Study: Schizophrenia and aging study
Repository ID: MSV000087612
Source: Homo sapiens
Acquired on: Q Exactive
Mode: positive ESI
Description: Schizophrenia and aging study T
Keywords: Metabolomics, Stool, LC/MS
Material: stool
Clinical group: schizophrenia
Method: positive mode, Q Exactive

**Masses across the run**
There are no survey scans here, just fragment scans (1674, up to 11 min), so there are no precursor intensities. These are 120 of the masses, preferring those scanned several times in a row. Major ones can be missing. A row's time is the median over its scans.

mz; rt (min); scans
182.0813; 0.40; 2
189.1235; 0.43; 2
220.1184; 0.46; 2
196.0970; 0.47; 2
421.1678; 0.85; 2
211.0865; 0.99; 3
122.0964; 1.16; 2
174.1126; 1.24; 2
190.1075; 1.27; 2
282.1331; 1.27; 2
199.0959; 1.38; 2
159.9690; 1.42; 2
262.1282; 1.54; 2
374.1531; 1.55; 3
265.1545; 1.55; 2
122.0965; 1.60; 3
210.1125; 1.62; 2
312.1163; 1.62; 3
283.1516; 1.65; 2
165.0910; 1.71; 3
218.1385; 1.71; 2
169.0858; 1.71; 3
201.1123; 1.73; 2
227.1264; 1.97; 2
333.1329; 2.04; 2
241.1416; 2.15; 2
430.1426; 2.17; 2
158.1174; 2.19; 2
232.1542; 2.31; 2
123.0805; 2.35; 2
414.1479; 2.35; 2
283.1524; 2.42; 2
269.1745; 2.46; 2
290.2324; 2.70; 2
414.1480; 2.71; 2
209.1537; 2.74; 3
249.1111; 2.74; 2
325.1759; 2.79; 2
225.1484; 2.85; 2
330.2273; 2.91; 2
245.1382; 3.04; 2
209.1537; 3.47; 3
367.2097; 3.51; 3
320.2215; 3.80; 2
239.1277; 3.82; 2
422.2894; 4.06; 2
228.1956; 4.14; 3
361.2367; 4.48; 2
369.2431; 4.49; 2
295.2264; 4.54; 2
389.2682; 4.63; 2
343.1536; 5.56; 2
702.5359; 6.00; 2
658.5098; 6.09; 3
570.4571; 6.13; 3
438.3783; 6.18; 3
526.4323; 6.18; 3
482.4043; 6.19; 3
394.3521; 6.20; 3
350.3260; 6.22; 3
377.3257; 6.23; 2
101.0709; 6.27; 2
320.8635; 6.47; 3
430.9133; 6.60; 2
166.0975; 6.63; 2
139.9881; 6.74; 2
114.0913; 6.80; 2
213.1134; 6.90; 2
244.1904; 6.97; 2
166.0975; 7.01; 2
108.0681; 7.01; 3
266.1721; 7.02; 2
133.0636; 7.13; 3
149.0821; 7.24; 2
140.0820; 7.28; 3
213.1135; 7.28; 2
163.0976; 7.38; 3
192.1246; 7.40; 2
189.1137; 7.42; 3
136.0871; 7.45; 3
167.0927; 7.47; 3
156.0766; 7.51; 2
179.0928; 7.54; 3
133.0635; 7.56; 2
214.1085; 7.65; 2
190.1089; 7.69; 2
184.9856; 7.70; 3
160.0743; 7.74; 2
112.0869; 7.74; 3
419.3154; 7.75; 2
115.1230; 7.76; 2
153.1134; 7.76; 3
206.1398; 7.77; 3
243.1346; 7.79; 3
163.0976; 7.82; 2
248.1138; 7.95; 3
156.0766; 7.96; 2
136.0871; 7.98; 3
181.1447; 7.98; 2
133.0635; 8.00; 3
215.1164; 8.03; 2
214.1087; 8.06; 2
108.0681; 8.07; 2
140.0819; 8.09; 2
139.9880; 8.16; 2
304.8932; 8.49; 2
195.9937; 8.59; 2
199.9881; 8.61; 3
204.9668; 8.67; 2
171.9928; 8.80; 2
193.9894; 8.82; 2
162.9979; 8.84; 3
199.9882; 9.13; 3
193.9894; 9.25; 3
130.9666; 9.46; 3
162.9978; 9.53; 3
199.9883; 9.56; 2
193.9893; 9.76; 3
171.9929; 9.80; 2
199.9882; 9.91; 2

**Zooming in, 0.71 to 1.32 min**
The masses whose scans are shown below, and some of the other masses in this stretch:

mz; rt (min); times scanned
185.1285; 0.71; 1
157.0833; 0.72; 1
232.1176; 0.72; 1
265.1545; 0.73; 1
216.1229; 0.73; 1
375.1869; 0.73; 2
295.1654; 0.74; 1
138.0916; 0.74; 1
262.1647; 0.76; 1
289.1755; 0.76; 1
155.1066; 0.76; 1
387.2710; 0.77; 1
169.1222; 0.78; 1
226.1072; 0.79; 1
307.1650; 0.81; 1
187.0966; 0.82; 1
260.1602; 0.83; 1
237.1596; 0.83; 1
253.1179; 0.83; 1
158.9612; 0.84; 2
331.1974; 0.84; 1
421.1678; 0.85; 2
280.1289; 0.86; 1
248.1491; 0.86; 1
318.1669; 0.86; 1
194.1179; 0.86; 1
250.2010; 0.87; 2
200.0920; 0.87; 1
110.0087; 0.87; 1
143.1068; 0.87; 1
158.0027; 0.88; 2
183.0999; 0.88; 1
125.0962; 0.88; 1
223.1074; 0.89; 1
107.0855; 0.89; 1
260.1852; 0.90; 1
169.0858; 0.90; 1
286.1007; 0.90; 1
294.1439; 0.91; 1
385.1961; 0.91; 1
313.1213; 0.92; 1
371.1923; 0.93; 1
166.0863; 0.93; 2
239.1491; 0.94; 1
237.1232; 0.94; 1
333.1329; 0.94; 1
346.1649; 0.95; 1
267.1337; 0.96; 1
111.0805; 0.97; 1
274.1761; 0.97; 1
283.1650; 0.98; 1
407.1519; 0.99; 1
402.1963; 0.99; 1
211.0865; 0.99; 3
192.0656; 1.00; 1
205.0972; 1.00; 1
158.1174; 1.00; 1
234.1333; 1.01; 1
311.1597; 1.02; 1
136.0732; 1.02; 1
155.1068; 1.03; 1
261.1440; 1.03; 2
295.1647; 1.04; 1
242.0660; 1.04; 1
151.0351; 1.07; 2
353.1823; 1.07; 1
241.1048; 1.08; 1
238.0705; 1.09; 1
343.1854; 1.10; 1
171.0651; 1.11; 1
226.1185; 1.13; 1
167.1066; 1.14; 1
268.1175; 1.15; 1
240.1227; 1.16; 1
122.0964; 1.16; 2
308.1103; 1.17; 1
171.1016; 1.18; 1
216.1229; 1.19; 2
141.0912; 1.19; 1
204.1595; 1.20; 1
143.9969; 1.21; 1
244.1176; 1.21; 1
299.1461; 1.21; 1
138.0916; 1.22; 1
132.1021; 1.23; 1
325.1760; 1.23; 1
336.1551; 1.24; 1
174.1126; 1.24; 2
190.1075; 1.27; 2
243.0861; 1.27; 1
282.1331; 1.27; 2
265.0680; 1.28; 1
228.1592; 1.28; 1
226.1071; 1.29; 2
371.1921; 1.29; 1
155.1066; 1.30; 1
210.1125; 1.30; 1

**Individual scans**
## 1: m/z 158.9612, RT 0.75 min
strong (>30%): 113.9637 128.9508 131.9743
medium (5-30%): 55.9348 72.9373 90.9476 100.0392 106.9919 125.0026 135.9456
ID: Reads as inorganic or metal-containing ion. Confidence 0.80.

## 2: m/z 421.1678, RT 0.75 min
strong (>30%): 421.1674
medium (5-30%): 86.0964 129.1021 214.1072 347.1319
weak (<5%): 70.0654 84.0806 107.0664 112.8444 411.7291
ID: Small ions: 129.1021 C6H13N2O+, 86.0964 C5H12N+, 84.0806 C5H10N+, 70.0654 C4H8N+. Often a marker: 86.0964 (leucine or isoleucine immonium), 84.0806 (lysine or pipecolate immonium), 70.0654 (proline immonium); isomers are possible.

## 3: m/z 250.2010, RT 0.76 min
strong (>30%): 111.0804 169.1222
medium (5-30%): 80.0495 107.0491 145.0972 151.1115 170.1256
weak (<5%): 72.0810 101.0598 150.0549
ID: C12H28NO4+; most likely C12H24O4 as [M+NH4]+. No structure assigned. Confidence 0.73.
Fragment ions: 101.0598 = C5H9O2+; 107.0491 = C7H7O+; 111.0804 = C7H11O+; 151.1115 = C10H15O+; 169.1222 = C10H17O2+

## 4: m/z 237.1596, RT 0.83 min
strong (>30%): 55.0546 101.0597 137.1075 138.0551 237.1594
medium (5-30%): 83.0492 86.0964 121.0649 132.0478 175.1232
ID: Best ion formula, uncertain: C13H21N2O2+. Confidence 0.75.
Fragment ions: 55.0546 = C4H7+; 83.0492 = C5H7O+; 86.0964 = C5H12N+; 101.0597 = C5H9O2+; 121.0649 = C8H9O+; 137.1075 = C8H13N2+; 138.0551 = C7H8NO2+ loss of C6H13N; 175.1232 = C11H15N2+ loss of C2H6O2; 237.1594 = C13H21N2O2+ (precursor)

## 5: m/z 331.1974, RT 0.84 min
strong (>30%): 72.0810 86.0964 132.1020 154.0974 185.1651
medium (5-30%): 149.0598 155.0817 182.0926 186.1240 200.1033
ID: C14H27N4O5+; most likely C14H26N4O5 as [M+H]+. No structure assigned. Confidence 0.99.
Fragment ions: 72.0810 = C4H10N+; 86.0964 = C5H12N+; 132.1020 = C6H14NO2+; 149.0598 = C9H9O2+; 154.0974 = C7H12N3O+; 155.0817 = C7H11N2O2+; 182.0926 = C8H12N3O2+; 185.1651 = C10H21N2O+; 186.1240 = C8H16N3O2+; 200.1033 = C8H14N3O3+

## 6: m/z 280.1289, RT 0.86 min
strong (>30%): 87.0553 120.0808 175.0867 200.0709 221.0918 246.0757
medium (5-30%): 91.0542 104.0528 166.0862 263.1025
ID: asparaginyl-phenylalanine, C13H17N3O4, [M+H]+, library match (level 2). SMILES NC(=O)CC(N)C(=O)NC(Cc1ccccc1)C(=O)O. (Organic acids and derivatives > Carboxylic acids and derivatives).
Fragment ions: 87.0553 = C3H7N2O+; 91.0542 = C7H7+ benzyl/tropylium; 120.0808 = C8H10N+ phenylalanine immonium; 166.0862 = C9H12NO2+ (*NC(Cc1ccccc1)C(=O)O); 175.0867 = C10H11N2O+; 200.0709 = C12H10NO2+; 221.0918 = C11H13N2O3+ (*C(N)C(=O)NC(Cc1ccccc1)C(=O)O); 263.1025 = C13H15N2O4+ loss of NH3

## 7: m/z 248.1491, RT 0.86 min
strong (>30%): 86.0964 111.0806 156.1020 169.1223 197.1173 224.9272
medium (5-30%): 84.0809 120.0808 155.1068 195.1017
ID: Best ion formula, uncertain: C11H22NO5+. Confidence 0.83.
Fragment ions: 84.0809 = C5H10N+; 86.0964 = C5H12N+; 111.0806 = C7H11O+; 120.0808 = C8H10N+; 155.1068 = C9H15O2+ loss of C2H7NO3; 156.1020 = C8H14NO2+ loss of C3H8O3; 169.1223 = C10H17O2+ loss of CH5NO3; 195.1017 = C11H15O3+ loss of 2 H2O + NH3

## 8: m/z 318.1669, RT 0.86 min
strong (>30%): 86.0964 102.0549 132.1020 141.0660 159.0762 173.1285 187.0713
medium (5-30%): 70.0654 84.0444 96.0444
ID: C13H24N3O6+; most likely C13H23N3O6 as [M+H]+. No structure assigned. Confidence 0.97. Likely class: Carboxylic acids and derivatives.
Fragment ions: 70.0654 = C4H8N+; 84.0444 = C4H6NO+; 86.0964 = C5H12N+; 96.0444 = C5H6NO+; 102.0549 = C4H8NO2+; 132.1020 = C6H14NO2+; 141.0660 = C6H9N2O2+; 159.0762 = C6H11N2O3+; 173.1285 = C8H17N2O2+; 187.0713 = C7H11N2O4+
Chance of each structure for C13H23N3O6 [M+H]+: Gly-Glu-Leu, CC(C)CC(NC(=O)C(CCC(=O)O)NC(=O)CN)C(=O)O (0.12); Gly-Glu-Ile, CCC(C)C(NC(=O)C(CCC(=O)O)NC(=O)CN)C(=O)O (0.08); other (0.80)

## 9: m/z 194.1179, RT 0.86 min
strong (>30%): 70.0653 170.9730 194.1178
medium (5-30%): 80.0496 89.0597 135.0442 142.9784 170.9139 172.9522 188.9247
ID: Best ion formula, uncertain: C11H16NO2+. A better scan would help confirm this.

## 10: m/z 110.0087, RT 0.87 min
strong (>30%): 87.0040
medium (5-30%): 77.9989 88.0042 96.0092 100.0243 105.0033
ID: Likely magnesium adduct ion: MgC3H4NO2+. Confidence 0.94.

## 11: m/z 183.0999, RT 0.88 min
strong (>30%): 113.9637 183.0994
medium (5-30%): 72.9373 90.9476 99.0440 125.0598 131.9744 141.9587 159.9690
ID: Reads as inorganic or metal-containing ion. A better scan would help confirm this. Confidence 0.68.

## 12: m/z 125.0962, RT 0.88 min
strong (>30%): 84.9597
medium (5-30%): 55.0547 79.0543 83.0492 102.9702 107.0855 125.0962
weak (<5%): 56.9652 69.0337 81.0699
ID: C8H13O+; most likely C8H12O as [M+H]+. No structure assigned. Some main peaks are unassigned, so the spectrum may be mixed.

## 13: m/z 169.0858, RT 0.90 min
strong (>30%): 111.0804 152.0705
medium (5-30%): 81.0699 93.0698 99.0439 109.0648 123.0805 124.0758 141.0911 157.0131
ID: C9H13O3+; most likely C9H12O3 as [M+H]+. No structure assigned. Confidence 0.84.
Fragment ions: 81.0699 = C6H9+ loss of C3H4O3; 93.0698 = C7H9+ loss of C2H4O3; 99.0439 = C5H7O2+ loss of C4H6O; 109.0648 = C7H9O+ loss of C2H4O2; 111.0804 = C7H11O+ loss of C2H2O2; 123.0805 = C8H11O+ loss of CH2O2; 141.0911 = C8H13O2+ loss of CO

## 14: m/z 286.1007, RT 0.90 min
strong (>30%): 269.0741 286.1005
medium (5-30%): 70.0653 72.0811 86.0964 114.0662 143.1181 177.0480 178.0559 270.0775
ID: Losses from the precursor: NH3 to 269.0741. Formula candidates: C15H16N3OS+, score 0.86. Top candidate: [M+H]+ of C15H15N3OS. Under C15H16N3OS+: assigned product ions: 269.0741 C15H13N2OS+, 177.0480 C9H9N2S+, 114.0662 C4H8N3O+, 72.0811 C4H10N+, 70.0653 C4H8N+.

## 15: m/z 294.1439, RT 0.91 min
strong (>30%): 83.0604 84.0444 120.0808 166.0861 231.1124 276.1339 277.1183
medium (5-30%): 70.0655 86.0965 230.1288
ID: [M+H]+ of C14H19N3O4; a weak lead is Gln-Phe, NC(=O)CCC(N)C(=O)NC(Cc1ccccc1)C(=O)O or something close to it. Confidence 0.68. Likely class: Carboxylic acids and derivatives.
Fragment ions: 70.0655 = C4H8N+; 83.0604 = C4H7N2+; 84.0444 = C4H6NO+; 86.0965 = C5H12N+; 120.0808 = C8H10N+; 166.0861 = C9H12NO2+; 230.1288 = C13H16N3O+ loss of CH2O2 + H2O; 231.1124 = C13H15N2O2+ loss of CH5NO2; 276.1339 = C14H18N3O3+ loss of H2O; 277.1183 = C14H17N2O4+ loss of NH3

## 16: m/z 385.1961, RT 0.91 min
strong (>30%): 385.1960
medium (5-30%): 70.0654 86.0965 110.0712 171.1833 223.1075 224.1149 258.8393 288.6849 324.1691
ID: Small ions: 110.0712 C5H8N3+, 86.0965 C5H12N+, 70.0654 C4H8N+. Often a marker: 110.0712 (histidine immonium), 86.0965 (leucine or isoleucine immonium), 70.0654 (proline immonium); isomers are possible.

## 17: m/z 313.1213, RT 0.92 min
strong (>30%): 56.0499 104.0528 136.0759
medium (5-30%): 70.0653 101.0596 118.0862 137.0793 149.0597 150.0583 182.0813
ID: [M+H]+ of C14H20N2O4S; a weak lead is Methionyl-tyrosine, CSCCC(N)C(=O)NC(Cc1ccc(O)cc1)C(=O)O or something close to it. Confidence 0.59. Likely class: Carboxylic acids and derivatives.
Fragment ions: 56.0499 = C3H6N+; 70.0653 = C4H8N+; 101.0596 = C5H9O2+; 104.0528 = C4H10NS+; 118.0862 = C5H12NO2+; 136.0759 = C8H10NO+; 149.0597 = C9H9O2+; 150.0583 = C5H12NO2S+; 182.0813 = C9H12NO3+

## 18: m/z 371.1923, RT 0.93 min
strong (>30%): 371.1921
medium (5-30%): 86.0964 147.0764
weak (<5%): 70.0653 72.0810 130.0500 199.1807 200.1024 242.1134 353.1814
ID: Best ion formula, uncertain: C16H27N4O6+. Confidence 0.84.
Fragment ions: 70.0653 = C4H8N+; 72.0810 = C4H10N+; 86.0964 = C5H12N+; 130.0500 = C5H8NO3+; 147.0764 = C5H11N2O3+; 199.1807 = C11H23N2O+; 200.1024 = C8H14N3O3+; 242.1134 = C10H16N3O4+; 353.1814 = C16H25N4O5+ loss of H2O; 371.1921 = C16H27N4O6+ (precursor)

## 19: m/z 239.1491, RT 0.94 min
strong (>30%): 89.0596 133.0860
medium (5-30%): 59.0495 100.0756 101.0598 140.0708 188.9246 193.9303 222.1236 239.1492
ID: [M+H]+ of C10H22O6; best candidate, uncertain: pentaethylene glycol, OCCOCCOCCOCCOCCO. A better scan would help confirm this. Confidence 0.52.
Fragment ions: 59.0495 = C3H7O+; 89.0596 = C4H9O2+; 101.0598 = C5H9O2+; 133.0860 = C6H13O3+; 239.1492 = C10H23O6+ (precursor)
Chance of each structure for C10H22O6 [M+H]+: pentaethylene glycol, OCCOCCOCCOCCOCCO (0.52); other (0.48)

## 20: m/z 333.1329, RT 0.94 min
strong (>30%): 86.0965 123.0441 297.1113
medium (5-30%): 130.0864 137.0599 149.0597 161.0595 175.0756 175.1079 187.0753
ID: Losses from the precursor: 2 H2O to 297.1113, C6H10O4 to 187.0753. Small ions: 137.0599 C8H9O2+, 130.0864 C6H12NO2+, 123.0441 C7H7O2+, 86.0965 C5H12N+. Often a marker: 86.0965 (leucine or isoleucine immonium); isomers are possible.

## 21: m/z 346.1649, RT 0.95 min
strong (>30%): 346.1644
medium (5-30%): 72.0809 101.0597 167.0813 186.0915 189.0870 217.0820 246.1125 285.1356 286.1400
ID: Small ions: 167.0813 C8H11N2O2+, 101.0597 C5H9O2+, 72.0809 C4H10N+.

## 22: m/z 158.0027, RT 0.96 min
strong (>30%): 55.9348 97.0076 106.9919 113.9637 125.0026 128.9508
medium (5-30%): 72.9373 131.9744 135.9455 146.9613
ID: Reads as inorganic or metal-containing ion. Confidence 0.80.

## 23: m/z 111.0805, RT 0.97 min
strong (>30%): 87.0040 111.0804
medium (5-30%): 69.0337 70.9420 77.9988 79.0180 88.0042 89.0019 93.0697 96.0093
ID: Best ion formula, uncertain: C7H11O+. Possibly formed in the source. Some main peaks are unassigned, so the spectrum may be mixed.

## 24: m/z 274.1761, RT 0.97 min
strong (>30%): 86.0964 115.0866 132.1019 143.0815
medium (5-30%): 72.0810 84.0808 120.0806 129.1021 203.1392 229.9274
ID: C12H24N3O4+; most likely C12H23N3O4 as [M+H]+. No structure assigned. Confidence 0.95.
Fragment ions: 72.0810 = C4H10N+; 84.0808 = C5H10N+; 86.0964 = C5H12N+; 115.0866 = C5H11N2O+; 120.0806 = C8H10N+; 129.1021 = C6H13N2O+; 132.1019 = C6H14NO2+; 143.0815 = C6H11N2O2+; 203.1392 = C9H19N2O3+ loss of C3H5NO

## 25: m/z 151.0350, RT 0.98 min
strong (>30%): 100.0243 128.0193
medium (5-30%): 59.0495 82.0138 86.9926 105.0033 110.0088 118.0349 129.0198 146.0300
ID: Likely magnesium adduct ion: MgC5H7N2O2+. Confidence 0.79.

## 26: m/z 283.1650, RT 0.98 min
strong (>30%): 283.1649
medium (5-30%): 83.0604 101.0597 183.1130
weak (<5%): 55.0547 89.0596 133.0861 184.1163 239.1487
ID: Best ion formula, uncertain: C14H23N2O4+. Confidence 0.62.
Fragment ions: 55.0547 = C4H7+; 83.0604 = C4H7N2+; 101.0597 = C5H9O2+; 183.1130 = C9H15N2O2+; 283.1649 = C14H23N2O4+ (precursor)
Chance of each structure for C14H23N2O4 [M]+: Cc1n(CCCCC(=O)O)cc[n+]1CCCCC(=O)O (in silico) (0.16); other (0.84)

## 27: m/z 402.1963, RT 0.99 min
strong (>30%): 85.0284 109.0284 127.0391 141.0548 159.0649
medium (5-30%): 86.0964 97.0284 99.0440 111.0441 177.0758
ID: C15H32NO11+; most likely C15H28O11 as [M+NH4]+. No structure assigned. Confidence 0.99. Likely class: Organooxygen compounds.
Fragment ions: 85.0284 = C4H5O2+; 97.0284 = C5H5O2+; 99.0440 = C5H7O2+; 109.0284 = C6H5O2+; 111.0441 = C6H7O2+; 127.0391 = C6H7O3+; 141.0548 = C7H9O3+; 159.0649 = C7H11O4+; 177.0758 = C7H13O5+

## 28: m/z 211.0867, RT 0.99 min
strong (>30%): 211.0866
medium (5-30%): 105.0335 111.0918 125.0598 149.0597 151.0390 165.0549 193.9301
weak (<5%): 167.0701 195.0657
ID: Best ion formula, uncertain: C13H11N2O+. This spectrum alone may not be enough to confirm it.

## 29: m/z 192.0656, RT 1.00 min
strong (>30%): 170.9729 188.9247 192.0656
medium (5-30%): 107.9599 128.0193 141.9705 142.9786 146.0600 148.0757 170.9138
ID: Composition C10H10NO3+; not identified further. Possibly formed in the source. Some main peaks are unassigned, so the spectrum may be mixed.

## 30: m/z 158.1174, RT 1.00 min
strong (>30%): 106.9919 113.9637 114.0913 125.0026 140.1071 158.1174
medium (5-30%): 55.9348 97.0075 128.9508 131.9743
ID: Composition C8H16NO2+; not identified further. Some main peaks are unassigned, so the spectrum may be mixed.

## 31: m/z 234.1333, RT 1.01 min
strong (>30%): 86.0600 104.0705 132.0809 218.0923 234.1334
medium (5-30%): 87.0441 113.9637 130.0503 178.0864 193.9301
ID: [M+H]+ of C10H19NO5; a weak lead is Hopantenic acid, CC(C)(CO)C(O)C(=O)NCCCC(=O)O or something close to it. Confidence 0.62.
Fragment ions: 86.0600 = C4H8NO+; 87.0441 = C4H7O2+; 104.0705 = C4H10NO2+; 130.0503 = C5H8NO3+; 132.0809 = C9H10N+; 234.1334 = C10H20NO5+ (precursor)
Chance of each structure for C10H19NO5 [M+H]+: Hopantenic acid, CC(C)(CO)C(O)C(=O)NCCCC(=O)O (0.26); other (0.74)

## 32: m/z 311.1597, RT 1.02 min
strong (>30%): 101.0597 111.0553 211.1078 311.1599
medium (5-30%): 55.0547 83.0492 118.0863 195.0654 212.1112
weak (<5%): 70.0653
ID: Best ion formula, uncertain: C15H23N2O5+. This ion alone may not settle the call. Confidence 0.67.
Fragment ions: 55.0547 = C4H7+; 70.0653 = C4H8N+; 83.0492 = C5H7O+; 101.0597 = C5H9O2+; 111.0553 = C5H7N2O+; 118.0863 = C5H12NO2+; 195.0654 = C10H11O4+; 211.1078 = C10H15N2O3+; 311.1599 = C15H23N2O5+ (precursor)

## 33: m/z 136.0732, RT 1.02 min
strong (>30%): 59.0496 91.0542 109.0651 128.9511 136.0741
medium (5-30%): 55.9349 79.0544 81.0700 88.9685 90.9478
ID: Composition C6H11NNaO+; not identified further. This ion alone may not settle the call.

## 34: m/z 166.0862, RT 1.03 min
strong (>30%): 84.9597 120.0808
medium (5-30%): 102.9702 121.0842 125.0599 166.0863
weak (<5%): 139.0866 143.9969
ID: Composition C9H12NO2+; not identified further. Some main peaks are unassigned, so the spectrum may be mixed.

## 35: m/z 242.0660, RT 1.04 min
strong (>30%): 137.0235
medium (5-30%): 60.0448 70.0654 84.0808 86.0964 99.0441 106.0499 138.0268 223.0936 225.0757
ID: C10H12NO6+; most likely C10H11NO6 as [M+H]+. No structure assigned. Confidence 0.86. Likely class: Benzene and substituted derivatives.
Fragment ions: 60.0448 = C2H6NO+; 70.0654 = C4H8N+; 99.0441 = C5H7O2+; 106.0499 = C3H8NO3+; 137.0235 = C7H5O3+
Chance of each structure for C10H11NO6 [M+H]+: N-(2,3-Dihydroxybenzoyl)-serine, O=C(NC(CO)C(=O)O)c1cccc(O)c1O (0.47); 2-[(2,4-dihydroxybenzoyl)amino]-3-hydroxypropanoic acid, O=C(NC(CO)C(=O)O)c1ccc(O)cc1O (0.10); 2-[(2,6-dihydroxybenzoyl)amino]-3-hydroxypropanoic acid, O=C(NC(CO)C(=O)O)c1c(O)cccc1O (0.03); other (0.40)

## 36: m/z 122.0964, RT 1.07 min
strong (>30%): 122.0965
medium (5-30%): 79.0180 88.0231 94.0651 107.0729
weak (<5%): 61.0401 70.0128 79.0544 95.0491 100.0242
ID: Best ion formula, uncertain: C8H12N+. A better scan would help confirm this.

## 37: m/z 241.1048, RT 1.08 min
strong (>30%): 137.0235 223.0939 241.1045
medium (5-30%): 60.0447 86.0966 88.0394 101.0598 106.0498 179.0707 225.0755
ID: Losses from the precursor: H2O to 223.0939. Small ions: 106.0498 C3H8NO3+, 101.0598 C5H9O2+, 88.0394 C3H6NO2+, 86.0966 C5H12N+, 60.0447 C2H6NO+.

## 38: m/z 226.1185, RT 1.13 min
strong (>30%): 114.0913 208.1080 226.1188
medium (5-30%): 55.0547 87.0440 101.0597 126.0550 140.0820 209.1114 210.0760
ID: C10H16N3O3+; most likely C10H15N3O3 as [M+H]+. No structure assigned. Confidence 0.84.
Fragment ions: 55.0547 = C4H7+; 87.0440 = C4H7O2+; 101.0597 = C5H9O2+; 114.0913 = C6H12NO+; 126.0550 = C6H8NO2+; 140.0820 = C6H10N3O+ loss of C4H6O2; 208.1080 = C10H14N3O2+ loss of H2O; 226.1188 = C10H16N3O3+ (precursor)

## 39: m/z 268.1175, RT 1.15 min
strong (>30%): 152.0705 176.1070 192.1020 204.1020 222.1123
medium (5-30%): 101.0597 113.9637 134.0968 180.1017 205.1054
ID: Composition C13H18NO5+; not identified further. Confidence 0.99.
Fragment ions: 101.0597 = C5H9O2+; 134.0968 = C9H12N+; 152.0705 = C8H10NO2+; 176.1070 = C11H14NO+ loss of C2H4O4; 180.1017 = C10H14NO2+ loss of C3H4O3; 192.1020 = C11H14NO2+ loss of C2H4O3; 204.1020 = C12H14NO2+ loss of CH2O2 + H2O; 222.1123 = C12H16NO3+ loss of CH2O2

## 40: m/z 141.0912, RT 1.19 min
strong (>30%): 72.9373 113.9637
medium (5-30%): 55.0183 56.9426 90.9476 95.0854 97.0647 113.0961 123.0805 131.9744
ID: C8H13O2+; most likely C8H12O2 as [M+H]+. No structure assigned. Some main peaks are unassigned, so the spectrum may be mixed.

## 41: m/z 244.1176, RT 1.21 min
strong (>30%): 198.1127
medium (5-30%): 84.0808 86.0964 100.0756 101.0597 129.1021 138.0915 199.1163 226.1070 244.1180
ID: C11H18NO5+; most likely C11H17NO5 as [M+H]+. No structure assigned. Confidence 0.84.
Fragment ions: 84.0808 = C5H10N+; 86.0964 = C5H12N+; 100.0756 = C5H10NO+; 101.0597 = C5H9O2+; 138.0915 = C8H12NO+; 198.1127 = C10H16NO3+ loss of CH2O2; 226.1070 = C11H16NO4+ loss of H2O; 244.1180 = C11H18NO5+ (precursor)

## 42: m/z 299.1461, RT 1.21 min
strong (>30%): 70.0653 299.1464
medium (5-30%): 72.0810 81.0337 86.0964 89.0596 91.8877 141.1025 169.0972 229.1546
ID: Small ions: 169.0972 C8H13N2O2+, 141.1025 C7H13N2O+, 89.0596 C4H9O2+, 86.0964 C5H12N+, 81.0337 C5H5O+, 72.0810 C4H10N+, 70.0653 C4H8N+. Often a marker: 89.0596 (polyethylene glycol unit), 86.0964 (leucine or isoleucine immonium), 70.0653 (proline immonium); isomers are possible.

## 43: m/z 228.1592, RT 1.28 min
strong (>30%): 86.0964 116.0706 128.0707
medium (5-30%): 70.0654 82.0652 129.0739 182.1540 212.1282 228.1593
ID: C12H22NO3+; most likely C12H21NO3 as [M+H]+. No structure assigned. Confidence 0.87. Likely class: Carboxylic acids and derivatives.
Fragment ions: 70.0654 = C4H8N+; 82.0652 = C5H8N+; 86.0964 = C5H12N+; 116.0706 = C5H10NO2+; 128.0707 = C6H10NO2+; 182.1540 = C11H20NO+ loss of CH2O2; 212.1282 = C11H18NO3+ loss of CH4; 228.1593 = C12H22NO3+ (precursor)

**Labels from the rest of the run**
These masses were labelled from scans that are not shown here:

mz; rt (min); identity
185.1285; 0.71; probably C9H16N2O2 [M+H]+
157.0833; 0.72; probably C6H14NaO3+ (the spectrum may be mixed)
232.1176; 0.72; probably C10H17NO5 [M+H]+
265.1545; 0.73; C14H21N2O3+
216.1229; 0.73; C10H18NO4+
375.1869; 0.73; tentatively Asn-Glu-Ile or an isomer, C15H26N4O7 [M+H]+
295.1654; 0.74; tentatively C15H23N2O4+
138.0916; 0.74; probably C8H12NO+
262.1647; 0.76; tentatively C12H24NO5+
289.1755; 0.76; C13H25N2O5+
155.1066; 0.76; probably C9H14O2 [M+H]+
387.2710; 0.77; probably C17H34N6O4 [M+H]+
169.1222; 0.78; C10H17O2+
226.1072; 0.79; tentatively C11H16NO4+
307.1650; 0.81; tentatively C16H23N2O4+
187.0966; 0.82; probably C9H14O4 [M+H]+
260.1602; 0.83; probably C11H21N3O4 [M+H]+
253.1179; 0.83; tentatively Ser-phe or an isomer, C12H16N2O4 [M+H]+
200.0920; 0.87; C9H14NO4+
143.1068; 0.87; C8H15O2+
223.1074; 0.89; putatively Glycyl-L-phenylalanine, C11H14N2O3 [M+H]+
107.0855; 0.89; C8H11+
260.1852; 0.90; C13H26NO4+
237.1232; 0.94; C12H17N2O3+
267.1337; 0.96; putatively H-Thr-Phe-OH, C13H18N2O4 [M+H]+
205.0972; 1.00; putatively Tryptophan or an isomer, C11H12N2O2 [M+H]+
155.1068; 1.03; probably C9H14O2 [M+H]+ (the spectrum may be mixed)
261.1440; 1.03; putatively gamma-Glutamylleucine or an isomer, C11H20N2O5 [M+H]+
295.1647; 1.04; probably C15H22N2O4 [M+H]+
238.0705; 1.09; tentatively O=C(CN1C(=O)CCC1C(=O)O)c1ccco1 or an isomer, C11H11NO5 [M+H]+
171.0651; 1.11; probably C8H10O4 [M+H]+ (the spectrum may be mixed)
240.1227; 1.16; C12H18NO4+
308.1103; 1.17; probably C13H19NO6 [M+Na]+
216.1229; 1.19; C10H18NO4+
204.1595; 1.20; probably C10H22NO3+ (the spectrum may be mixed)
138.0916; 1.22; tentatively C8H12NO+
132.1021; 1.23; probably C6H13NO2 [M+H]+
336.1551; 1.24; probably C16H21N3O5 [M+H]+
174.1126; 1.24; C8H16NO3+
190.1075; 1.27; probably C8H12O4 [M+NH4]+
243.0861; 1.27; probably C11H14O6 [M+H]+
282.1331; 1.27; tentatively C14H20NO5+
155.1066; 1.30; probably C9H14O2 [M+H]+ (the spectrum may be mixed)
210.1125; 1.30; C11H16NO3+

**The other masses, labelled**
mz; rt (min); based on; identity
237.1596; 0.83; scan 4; tentatively C13H21N2O2+
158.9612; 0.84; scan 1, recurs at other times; probably an inorganic or metal-containing ion (perhaps background, or a peak's tail)
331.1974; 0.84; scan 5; probably C14H26N4O5 [M+H]+
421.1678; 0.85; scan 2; no label
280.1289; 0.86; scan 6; putatively asparaginyl-phenylalanine, C13H17N3O4 [M+H]+
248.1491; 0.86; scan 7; tentatively C11H22NO5+
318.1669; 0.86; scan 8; probably C13H23N3O6 [M+H]+
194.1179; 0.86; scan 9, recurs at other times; tentatively C11H16NO2+ (perhaps background, or a peak's tail)
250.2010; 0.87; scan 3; probably C12H24O4 [M+NH4]+
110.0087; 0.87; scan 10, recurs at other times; probably a magnesium adduct ion (perhaps background, or a peak's tail)
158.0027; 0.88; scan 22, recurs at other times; probably an inorganic or metal-containing ion (perhaps background, or a peak's tail)
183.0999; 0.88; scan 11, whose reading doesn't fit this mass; no label
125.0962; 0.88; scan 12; probably C8H12O [M+H]+ (the spectrum may be mixed)
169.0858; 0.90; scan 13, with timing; probably [M+H-H2O]+ of the molecule that gives 187.0966 (C9H14O4)
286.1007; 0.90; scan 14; no label
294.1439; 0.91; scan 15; tentatively Gln-Phe or an isomer, C14H19N3O4 [M+H]+
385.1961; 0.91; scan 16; no label
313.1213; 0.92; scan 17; tentatively Methionyl-tyrosine or an isomer, C14H20N2O4S [M+H]+
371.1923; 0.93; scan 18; tentatively C16H27N4O6+
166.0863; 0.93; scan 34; probably C9H12NO2+ (the spectrum may be mixed)
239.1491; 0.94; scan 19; tentatively pentaethylene glycol, C10H22O6 [M+H]+, usually a lab contaminant
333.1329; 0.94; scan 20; no label
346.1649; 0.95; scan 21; no label
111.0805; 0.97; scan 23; tentatively C7H11O+ (the spectrum may be mixed)
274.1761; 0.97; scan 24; probably C12H23N3O4 [M+H]+
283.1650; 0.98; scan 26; tentatively C14H23N2O4+
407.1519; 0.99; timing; probably [M+Na]+ of the molecule that gives 402.1963 (C15H28O11)
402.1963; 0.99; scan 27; probably C15H28O11 [M+NH4]+
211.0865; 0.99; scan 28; tentatively C13H11N2O+
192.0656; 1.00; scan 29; probably C10H10NO3+ (the spectrum may be mixed)
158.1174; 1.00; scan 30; probably C8H16NO2+ (the spectrum may be mixed)
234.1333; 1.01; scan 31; tentatively Hopantenic acid or an isomer, C10H19NO5 [M+H]+
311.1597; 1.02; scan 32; tentatively C15H23N2O5+
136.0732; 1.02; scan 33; probably C6H11NNaO+
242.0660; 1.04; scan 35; probably C10H11NO6 [M+H]+
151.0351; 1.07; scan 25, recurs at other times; probably a magnesium adduct ion (perhaps background, or a peak's tail)
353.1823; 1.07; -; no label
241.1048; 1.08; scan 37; no label
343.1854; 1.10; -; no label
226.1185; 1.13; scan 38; probably C10H15N3O3 [M+H]+
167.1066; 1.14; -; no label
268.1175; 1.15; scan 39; C13H18NO5+
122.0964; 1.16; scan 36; tentatively C8H12N+
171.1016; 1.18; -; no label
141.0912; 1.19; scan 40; probably C8H12O2 [M+H]+ (the spectrum may be mixed)
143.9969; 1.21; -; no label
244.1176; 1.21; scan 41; probably C11H17NO5 [M+H]+
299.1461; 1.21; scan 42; no label
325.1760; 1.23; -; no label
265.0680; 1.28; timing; probably [M+Na]+ of the molecule that gives 243.0861 (C11H14O6)
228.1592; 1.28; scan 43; probably C12H21NO3 [M+H]+
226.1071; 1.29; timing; probably [M+H-H2O]+ of the molecule that gives 244.1176 (C11H17NO5)
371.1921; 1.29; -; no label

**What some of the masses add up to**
- At 0.82 min, 2 masses probably come from one molecule, C9H14O4: 187.0966 [M+H]+ and 169.0858 [M+H-H2O]+.
- At 0.99 min, 2 masses probably come from one molecule, C15H28O11: 402.1963 [M+NH4]+ and 407.1519 [M+Na]+.
- At 1.21 min, 2 masses probably come from one molecule, C11H17NO5: 244.1176 [M+H]+ and 226.1071 [M+H-H2O]+.
- At 1.27 min, 2 masses probably come from one molecule, C11H14O6: 243.0861 [M+H]+ and 265.0680 [M+Na]+.